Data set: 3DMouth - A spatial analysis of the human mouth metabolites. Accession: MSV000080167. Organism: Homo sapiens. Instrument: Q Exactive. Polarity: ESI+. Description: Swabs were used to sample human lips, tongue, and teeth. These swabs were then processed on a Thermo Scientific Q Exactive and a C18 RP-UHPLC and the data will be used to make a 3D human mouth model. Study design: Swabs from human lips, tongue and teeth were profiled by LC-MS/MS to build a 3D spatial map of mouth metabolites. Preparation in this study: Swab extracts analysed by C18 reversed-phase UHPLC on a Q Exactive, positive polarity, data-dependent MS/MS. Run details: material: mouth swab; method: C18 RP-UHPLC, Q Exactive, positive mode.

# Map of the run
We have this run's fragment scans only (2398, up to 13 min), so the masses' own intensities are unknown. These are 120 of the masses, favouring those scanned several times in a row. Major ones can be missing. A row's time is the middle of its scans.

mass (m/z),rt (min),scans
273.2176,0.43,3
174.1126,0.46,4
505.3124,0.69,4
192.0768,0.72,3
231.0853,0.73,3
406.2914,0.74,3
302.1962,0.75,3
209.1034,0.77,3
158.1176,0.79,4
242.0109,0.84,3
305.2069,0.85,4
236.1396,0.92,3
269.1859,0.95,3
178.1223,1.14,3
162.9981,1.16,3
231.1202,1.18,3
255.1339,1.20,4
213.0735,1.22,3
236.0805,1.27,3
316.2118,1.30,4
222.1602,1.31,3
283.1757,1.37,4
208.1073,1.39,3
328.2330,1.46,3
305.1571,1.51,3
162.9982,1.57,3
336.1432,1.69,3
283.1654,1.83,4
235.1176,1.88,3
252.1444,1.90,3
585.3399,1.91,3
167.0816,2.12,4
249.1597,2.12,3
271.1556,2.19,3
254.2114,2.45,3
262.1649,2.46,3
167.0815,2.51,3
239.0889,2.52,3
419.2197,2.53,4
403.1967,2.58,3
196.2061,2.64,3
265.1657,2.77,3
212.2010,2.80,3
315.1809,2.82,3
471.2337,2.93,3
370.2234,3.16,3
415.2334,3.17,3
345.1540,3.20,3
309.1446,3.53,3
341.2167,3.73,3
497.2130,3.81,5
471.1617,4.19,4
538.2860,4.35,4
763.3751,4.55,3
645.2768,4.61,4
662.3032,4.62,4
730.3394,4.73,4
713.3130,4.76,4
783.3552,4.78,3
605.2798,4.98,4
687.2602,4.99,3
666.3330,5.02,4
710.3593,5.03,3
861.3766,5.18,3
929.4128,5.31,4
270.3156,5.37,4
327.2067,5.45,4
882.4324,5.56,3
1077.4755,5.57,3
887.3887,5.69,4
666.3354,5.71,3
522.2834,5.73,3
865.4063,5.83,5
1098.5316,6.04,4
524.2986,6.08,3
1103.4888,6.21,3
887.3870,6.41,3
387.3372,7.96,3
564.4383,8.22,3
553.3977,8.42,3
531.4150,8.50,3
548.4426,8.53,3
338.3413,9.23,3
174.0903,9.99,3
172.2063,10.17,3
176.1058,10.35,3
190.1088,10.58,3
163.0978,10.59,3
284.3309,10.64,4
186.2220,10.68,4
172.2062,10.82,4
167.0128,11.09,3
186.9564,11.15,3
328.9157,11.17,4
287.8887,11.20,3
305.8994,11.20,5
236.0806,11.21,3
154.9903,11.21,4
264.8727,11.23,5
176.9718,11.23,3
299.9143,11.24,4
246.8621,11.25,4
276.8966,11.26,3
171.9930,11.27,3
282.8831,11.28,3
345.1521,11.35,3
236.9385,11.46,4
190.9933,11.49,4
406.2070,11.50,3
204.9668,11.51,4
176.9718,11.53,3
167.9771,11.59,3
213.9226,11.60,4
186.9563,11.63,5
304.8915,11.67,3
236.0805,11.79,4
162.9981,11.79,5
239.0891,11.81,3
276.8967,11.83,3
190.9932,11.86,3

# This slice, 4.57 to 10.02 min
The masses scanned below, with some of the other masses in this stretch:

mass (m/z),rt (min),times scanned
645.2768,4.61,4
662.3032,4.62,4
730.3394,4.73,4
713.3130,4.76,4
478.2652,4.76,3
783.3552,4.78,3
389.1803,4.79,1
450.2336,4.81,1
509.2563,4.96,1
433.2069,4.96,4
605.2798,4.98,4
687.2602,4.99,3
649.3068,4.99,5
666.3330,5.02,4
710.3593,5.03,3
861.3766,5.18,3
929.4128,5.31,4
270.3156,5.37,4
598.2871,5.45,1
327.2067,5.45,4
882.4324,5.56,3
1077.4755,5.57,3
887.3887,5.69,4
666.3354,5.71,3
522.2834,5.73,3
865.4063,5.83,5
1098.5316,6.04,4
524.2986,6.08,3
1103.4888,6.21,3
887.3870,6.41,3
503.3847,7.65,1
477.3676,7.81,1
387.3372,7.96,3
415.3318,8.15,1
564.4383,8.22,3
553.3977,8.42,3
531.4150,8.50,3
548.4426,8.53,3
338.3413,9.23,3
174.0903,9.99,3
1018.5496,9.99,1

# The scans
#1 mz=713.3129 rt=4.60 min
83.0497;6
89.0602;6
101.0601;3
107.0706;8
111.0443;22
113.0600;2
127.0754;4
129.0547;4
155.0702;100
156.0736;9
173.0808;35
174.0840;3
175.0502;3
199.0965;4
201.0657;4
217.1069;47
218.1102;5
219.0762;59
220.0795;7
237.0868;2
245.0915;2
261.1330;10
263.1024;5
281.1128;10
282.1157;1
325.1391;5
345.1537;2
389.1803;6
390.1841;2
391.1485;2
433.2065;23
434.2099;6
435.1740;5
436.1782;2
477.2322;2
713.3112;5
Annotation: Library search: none. Formula: undetermined. Low-mass fragments fit 89.0602 C4H9O2+.

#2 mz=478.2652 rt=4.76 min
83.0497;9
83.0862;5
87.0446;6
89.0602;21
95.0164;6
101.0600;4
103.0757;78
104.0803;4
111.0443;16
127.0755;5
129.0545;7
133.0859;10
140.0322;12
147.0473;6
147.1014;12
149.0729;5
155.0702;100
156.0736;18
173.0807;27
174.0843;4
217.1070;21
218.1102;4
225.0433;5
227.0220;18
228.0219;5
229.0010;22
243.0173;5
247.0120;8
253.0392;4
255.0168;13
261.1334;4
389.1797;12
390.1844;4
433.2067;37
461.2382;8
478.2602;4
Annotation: Ion C22H40NO10+, likely [M+NH4]+ of C22H36O10; structure open. A better scan would help confirm this. (p = 0.80).
Fragment ions: m/z 83.0497 C5H7O+; m/z 83.0862 C6H11+; m/z 87.0446 C4H7O2+; m/z 89.0602 C4H9O2+; m/z 101.0600 C5H9O2+; m/z 103.0757 C5H11O2+; m/z 111.0443 C6H7O2+; m/z 127.0755 C7H11O2+; m/z 129.0545 C6H9O3+; m/z 133.0859 C6H13O3+; m/z 147.1014 C7H15O3+; m/z 173.0807 C8H13O4+; m/z 217.1070 C10H17O5+; m/z 261.1334 C12H21O6+; m/z 389.1797 C18H29O9+ (C4H11NO lost); m/z 433.2067 C20H33O10+ (C2H7N lost); m/z 461.2382 C22H37O10+ (NH3 lost)

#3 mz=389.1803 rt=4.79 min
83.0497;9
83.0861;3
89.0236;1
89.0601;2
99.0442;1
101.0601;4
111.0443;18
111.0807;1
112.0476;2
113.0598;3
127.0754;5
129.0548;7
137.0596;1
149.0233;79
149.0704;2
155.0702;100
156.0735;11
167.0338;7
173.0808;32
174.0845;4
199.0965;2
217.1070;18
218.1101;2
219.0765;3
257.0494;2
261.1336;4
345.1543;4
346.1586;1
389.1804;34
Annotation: Tentatively 1,4,7,14,17-pentaoxacyclotricosane-8,13,18,23-tetrone, O=C1CCCCC(=O)OCCOC(=O)CCCCC(=O)OCCOCCO1 (C18H28O9, [M+H]+). (p = 0.65).
Fragment ions: m/z 83.0497 C5H7O+; m/z 111.0443 C6H7O2+; m/z 127.0754 C7H11O2+; m/z 129.0548 C6H9O3+; m/z 149.0233 C8H5O3+; m/z 167.0338 C8H7O4+; m/z 173.0808 C8H13O4+; m/z 217.1070 C10H17O5+; m/z 261.1336 C12H21O6+; m/z 345.1543 C16H25O8+ (C2H4O lost); m/z 389.1804 C18H29O9+ precursor
Chance of each structure for C18H28O9 [M+H]+: 1,4,7,14,17-pentaoxacyclotricosane-8,13,18,23-tetrone, O=C1CCCCC(=O)OCCOC(=O)CCCCC(=O)OCCOCCO1: 65%; not listed: 35%

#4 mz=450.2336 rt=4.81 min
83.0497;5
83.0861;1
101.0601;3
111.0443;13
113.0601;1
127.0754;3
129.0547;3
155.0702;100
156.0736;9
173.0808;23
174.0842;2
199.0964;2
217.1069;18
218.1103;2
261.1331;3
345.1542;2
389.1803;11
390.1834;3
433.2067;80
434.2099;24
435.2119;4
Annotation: [M+NH4]+ of C20H32O10, probably 1,4,7,14,17,20-hexaoxacyclohexacosane-8,13,21,26-tetrone, O=C1CCCCC(=O)OCCOCCOC(=O)CCCCC(=O)OCCOCCO1. (p = 0.74). Class: Carboxylic acids and derivatives.
Fragment ions: m/z 83.0497 C5H7O+; m/z 111.0443 C6H7O2+; m/z 173.0808 C8H13O4+; m/z 217.1069 C10H17O5+; m/z 389.1803 C18H29O9+ (C2H7NO lost); m/z 433.2067 C20H33O10+ (NH3 lost)
Chance of each structure for C20H32O10 [M+NH4]+: 1,4,7,14,17,20-hexaoxacyclohexacosane-8,13,21,26-tetrone, O=C1CCCCC(=O)OCCOCCOC(=O)CCCCC(=O)OCCOCCO1: 74%; not listed: 26%

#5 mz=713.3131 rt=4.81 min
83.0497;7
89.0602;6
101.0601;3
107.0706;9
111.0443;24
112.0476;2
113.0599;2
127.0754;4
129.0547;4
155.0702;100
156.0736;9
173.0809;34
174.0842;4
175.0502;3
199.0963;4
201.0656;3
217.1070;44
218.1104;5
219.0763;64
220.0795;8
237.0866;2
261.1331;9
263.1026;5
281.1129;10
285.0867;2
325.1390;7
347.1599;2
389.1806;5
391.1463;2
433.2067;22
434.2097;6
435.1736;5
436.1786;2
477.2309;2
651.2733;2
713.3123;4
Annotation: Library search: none. Formula: undetermined. Low-mass fragments fit 89.0602 C4H9O2+.

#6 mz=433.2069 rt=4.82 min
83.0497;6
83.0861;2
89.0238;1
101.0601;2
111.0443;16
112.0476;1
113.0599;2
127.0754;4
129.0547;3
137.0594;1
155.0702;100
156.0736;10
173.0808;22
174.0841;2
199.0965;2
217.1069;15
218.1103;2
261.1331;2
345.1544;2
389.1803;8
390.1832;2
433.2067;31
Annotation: Tentatively 1,4,7,14,17,20-hexaoxacyclohexacosane-8,13,21,26-tetrone, O=C1CCCCC(=O)OCCOCCOC(=O)CCCCC(=O)OCCOCCO1 (C20H32O10, [M+H]+). (p = 0.67). Class: Carboxylic acids and derivatives.
Fragment ions: m/z 83.0497 C5H7O+; m/z 111.0443 C6H7O2+; m/z 127.0754 C7H11O2+; m/z 173.0808 C8H13O4+; m/z 217.1069 C10H17O5+; m/z 389.1803 C18H29O9+ (C2H4O lost); m/z 433.2067 C20H33O10+ precursor
Chance of each structure for C20H32O10 [M+H]+: 1,4,7,14,17,20-hexaoxacyclohexacosane-8,13,21,26-tetrone, O=C1CCCCC(=O)OCCOCCOC(=O)CCCCC(=O)OCCOCCO1: 67%; not listed: 33%

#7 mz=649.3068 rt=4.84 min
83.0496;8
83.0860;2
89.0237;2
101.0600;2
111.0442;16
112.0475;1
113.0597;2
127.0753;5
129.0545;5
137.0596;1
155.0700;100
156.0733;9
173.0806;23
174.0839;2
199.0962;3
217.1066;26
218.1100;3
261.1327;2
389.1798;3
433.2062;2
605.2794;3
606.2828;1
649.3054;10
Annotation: Ion formula probably C30H49O15+. (p = 0.66).
Fragment ions: m/z 83.0496 C5H7O+; m/z 111.0442 C6H7O2+; m/z 127.0753 C7H11O2+; m/z 129.0545 C6H9O3+; m/z 173.0806 C8H13O4+; m/z 217.1066 C10H17O5+; m/z 649.3054 C30H49O15+ precursor
Chance of each structure for C30H48O15 [M+H]+: O=C1CCCCC(=O)OCCOCCOC(=O)CCCCC(=O)OCCOCCOC(=O)CCCCC(=O)OCCOCCO1 (in silico): 22%; not listed: 78%

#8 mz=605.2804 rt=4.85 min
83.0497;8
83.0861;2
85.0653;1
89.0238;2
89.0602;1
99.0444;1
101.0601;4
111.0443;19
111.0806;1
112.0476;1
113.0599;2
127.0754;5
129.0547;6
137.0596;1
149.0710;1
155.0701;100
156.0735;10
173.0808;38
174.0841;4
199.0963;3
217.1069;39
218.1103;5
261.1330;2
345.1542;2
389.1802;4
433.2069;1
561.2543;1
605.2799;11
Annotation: Ion C28H45O14+, likely [M+H]+ of C28H44O14; structure open. (p = 0.71).
Fragment ions: m/z 83.0497 C5H7O+; m/z 111.0443 C6H7O2+; m/z 127.0754 C7H11O2+; m/z 129.0547 C6H9O3+; m/z 173.0808 C8H13O4+; m/z 217.1069 C10H17O5+; m/z 389.1802 C18H29O9+; m/z 605.2799 C28H45O14+ precursor

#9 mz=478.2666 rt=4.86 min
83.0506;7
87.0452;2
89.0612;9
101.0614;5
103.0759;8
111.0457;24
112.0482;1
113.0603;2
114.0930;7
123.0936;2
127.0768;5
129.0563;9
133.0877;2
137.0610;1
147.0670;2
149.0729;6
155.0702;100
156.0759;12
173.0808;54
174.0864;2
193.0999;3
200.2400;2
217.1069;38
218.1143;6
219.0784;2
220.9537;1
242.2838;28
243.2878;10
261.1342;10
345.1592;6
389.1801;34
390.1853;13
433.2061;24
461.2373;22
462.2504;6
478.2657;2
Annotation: Composition C22H40NO10+; not identified further. A better scan would help confirm this. (p = 0.96).
Fragment ions: m/z 83.0506 C5H7O+; m/z 89.0612 C4H9O2+; m/z 101.0614 C5H9O2+; m/z 103.0759 C5H11O2+; m/z 111.0457 C6H7O2+; m/z 127.0768 C7H11O2+; m/z 129.0563 C6H9O3+; m/z 173.0808 C8H13O4+; m/z 217.1069 C10H17O5+; m/z 242.2838 C16H36N+; m/z 261.1342 C12H21O6+; m/z 389.1801 C18H29O9+ (C4H11NO lost); m/z 433.2061 C20H33O10+ (C2H7N lost); m/z 461.2373 C22H37O10+ (NH3 lost); m/z 478.2657 C22H40NO10+ precursor

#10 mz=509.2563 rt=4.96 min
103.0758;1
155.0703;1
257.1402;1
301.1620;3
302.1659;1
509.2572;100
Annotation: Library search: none. Formula candidates: C30H37O7+ 0.18.

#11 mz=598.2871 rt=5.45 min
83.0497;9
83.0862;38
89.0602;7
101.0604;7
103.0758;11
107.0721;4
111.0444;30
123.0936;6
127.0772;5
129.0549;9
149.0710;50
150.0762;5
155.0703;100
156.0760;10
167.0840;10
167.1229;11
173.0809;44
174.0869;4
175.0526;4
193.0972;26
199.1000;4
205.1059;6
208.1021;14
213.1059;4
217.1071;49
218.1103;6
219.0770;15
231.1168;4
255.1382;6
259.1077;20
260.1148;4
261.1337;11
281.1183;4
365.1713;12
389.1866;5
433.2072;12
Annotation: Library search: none. Formula: undetermined. Low-mass fragments fit 123.0936 C7H11N2+, 89.0602 C4H9O2+, 83.0862 C6H11+.

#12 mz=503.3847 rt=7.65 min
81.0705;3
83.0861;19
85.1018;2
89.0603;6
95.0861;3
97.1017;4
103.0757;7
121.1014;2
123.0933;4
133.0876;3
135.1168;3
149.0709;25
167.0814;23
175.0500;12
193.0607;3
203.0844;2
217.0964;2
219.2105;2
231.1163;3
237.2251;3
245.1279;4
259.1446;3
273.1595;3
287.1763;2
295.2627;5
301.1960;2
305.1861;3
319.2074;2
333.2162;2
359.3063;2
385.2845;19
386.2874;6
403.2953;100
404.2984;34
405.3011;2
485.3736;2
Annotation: Composition C30H51N2O4+; not identified further. (p = 0.92).
Fragment ions: m/z 83.0861 C6H11+; m/z 97.1017 C7H13+; m/z 103.0757 C5H11O2+; m/z 149.0709 C8H9N2O+; m/z 167.0814 C8H11N2O2+; m/z 175.0500 C9H7N2O2+; m/z 245.1279 C14H17N2O2+; m/z 295.2627 C19H35O2+; m/z 385.2845 C24H37N2O2+; m/z 403.2953 C24H39N2O3+

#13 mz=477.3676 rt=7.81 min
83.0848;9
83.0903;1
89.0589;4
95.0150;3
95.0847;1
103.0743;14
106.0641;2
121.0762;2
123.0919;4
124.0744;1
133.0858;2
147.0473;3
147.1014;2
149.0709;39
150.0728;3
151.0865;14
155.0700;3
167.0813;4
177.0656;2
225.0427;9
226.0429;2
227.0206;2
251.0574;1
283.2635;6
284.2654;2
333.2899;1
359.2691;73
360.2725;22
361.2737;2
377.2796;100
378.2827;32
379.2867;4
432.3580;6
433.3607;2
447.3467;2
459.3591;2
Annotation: Ion formula probably C28H49N2O4+. (p = 0.75).
Fragment ions: m/z 83.0848 C6H11+; m/z 103.0743 C5H11O2+; m/z 149.0709 C8H9N2O+; m/z 151.0865 C8H11N2O+; m/z 167.0813 C8H11N2O2+; m/z 283.2635 C18H35O2+; m/z 359.2691 C22H35N2O2+; m/z 377.2796 C22H37N2O3+

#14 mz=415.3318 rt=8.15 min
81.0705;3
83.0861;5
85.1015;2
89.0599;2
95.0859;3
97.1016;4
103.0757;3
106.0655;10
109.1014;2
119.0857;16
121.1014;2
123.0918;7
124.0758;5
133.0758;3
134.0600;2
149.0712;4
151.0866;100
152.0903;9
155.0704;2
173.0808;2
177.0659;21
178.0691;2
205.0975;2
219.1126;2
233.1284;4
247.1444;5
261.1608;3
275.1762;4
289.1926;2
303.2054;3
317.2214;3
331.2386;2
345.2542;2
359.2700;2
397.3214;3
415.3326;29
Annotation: Ion C26H43N2O2+, likely [M+H]+ of C26H42N2O2; structure open. (p = 0.94). Class: Benzene and substituted derivatives.
Fragment ions: m/z 83.0861 C6H11+; m/z 106.0655 C7H8N+; m/z 119.0857 C9H11+; m/z 123.0918 C7H11N2+; m/z 124.0758 C7H10NO+; m/z 151.0866 C8H11N2O+; m/z 177.0659 C9H9N2O2+; m/z 233.1284 C13H17N2O2+; m/z 247.1444 C14H19N2O2+; m/z 415.3326 C26H43N2O2+ precursor

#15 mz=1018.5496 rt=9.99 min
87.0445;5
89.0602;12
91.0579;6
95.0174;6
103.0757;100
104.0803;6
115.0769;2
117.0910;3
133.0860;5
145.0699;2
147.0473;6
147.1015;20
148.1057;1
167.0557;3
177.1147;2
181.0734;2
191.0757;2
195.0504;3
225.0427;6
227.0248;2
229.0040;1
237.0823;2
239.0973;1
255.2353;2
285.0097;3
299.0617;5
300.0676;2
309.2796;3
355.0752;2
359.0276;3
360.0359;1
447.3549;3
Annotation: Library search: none. Formula: undetermined. Low-mass fragments fit 89.0602 C4H9O2+, 87.0445 C4H7O2+.

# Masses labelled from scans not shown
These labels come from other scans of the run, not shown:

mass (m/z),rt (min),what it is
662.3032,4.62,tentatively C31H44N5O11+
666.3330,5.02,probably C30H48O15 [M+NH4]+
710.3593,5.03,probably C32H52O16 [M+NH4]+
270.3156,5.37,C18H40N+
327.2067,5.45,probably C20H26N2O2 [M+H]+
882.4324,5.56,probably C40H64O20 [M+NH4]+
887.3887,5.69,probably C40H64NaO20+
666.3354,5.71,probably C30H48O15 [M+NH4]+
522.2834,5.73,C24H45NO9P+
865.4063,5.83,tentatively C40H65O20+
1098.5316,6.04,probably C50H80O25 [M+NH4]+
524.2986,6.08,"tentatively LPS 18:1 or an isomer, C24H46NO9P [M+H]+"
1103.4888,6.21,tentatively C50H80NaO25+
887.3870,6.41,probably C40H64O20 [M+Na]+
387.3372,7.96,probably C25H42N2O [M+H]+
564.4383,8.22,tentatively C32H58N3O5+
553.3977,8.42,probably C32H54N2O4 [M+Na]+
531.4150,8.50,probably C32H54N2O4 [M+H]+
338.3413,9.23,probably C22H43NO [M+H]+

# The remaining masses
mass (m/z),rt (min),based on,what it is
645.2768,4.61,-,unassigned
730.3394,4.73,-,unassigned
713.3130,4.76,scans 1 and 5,unassigned
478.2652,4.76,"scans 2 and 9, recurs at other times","probably C22H36O10 [M+NH4]+ (perhaps background, or a peak's tail)"
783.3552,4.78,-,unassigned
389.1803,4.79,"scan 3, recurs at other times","tentatively 1,4,7,14,17-pentaoxacyclotricosane-8,13,18,23-tetrone, C18H28O9 [M+H]+, usually a lab contaminant (perhaps background, or a peak's tail)"
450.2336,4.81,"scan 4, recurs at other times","likely 1,4,7,14,17,20-hexaoxacyclohexacosane-8,13,21,26-tetrone, C20H32O10 [M+NH4]+, usually a lab contaminant (perhaps background, or a peak's tail)"
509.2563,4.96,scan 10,unassigned
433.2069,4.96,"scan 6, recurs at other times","tentatively 1,4,7,14,17,20-hexaoxacyclohexacosane-8,13,21,26-tetrone, C20H32O10 [M+H]+, usually a lab contaminant (perhaps background, or a peak's tail)"
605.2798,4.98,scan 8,probably C28H44O14 [M+H]+
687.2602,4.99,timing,probably [M+K]+ of the molecule that gives 666.3330 (C30H48O15)
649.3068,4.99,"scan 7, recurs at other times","tentatively C30H49O15+ (perhaps background, or a peak's tail)"
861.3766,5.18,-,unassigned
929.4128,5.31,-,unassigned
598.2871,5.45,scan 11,unassigned
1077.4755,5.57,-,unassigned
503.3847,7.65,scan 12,C30H51N2O4+
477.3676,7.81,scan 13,tentatively C28H49N2O4+
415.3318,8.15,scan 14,probably C26H42N2O2 [M+H]+
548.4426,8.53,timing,probably [M+NH4]+ of the molecule that gives 531.4150 (C32H54N2O4)
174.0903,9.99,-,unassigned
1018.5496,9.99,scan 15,unassigned

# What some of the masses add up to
- At 5.02 min, 2 masses probably come from one molecule, C30H48O15: 666.3330 [M+NH4]+ and 687.2602 [M+K]+.
- At 8.50 min, 2 masses probably come from one molecule, C32H54N2O4: 531.4150 [M+H]+ and 548.4426 [M+NH4]+.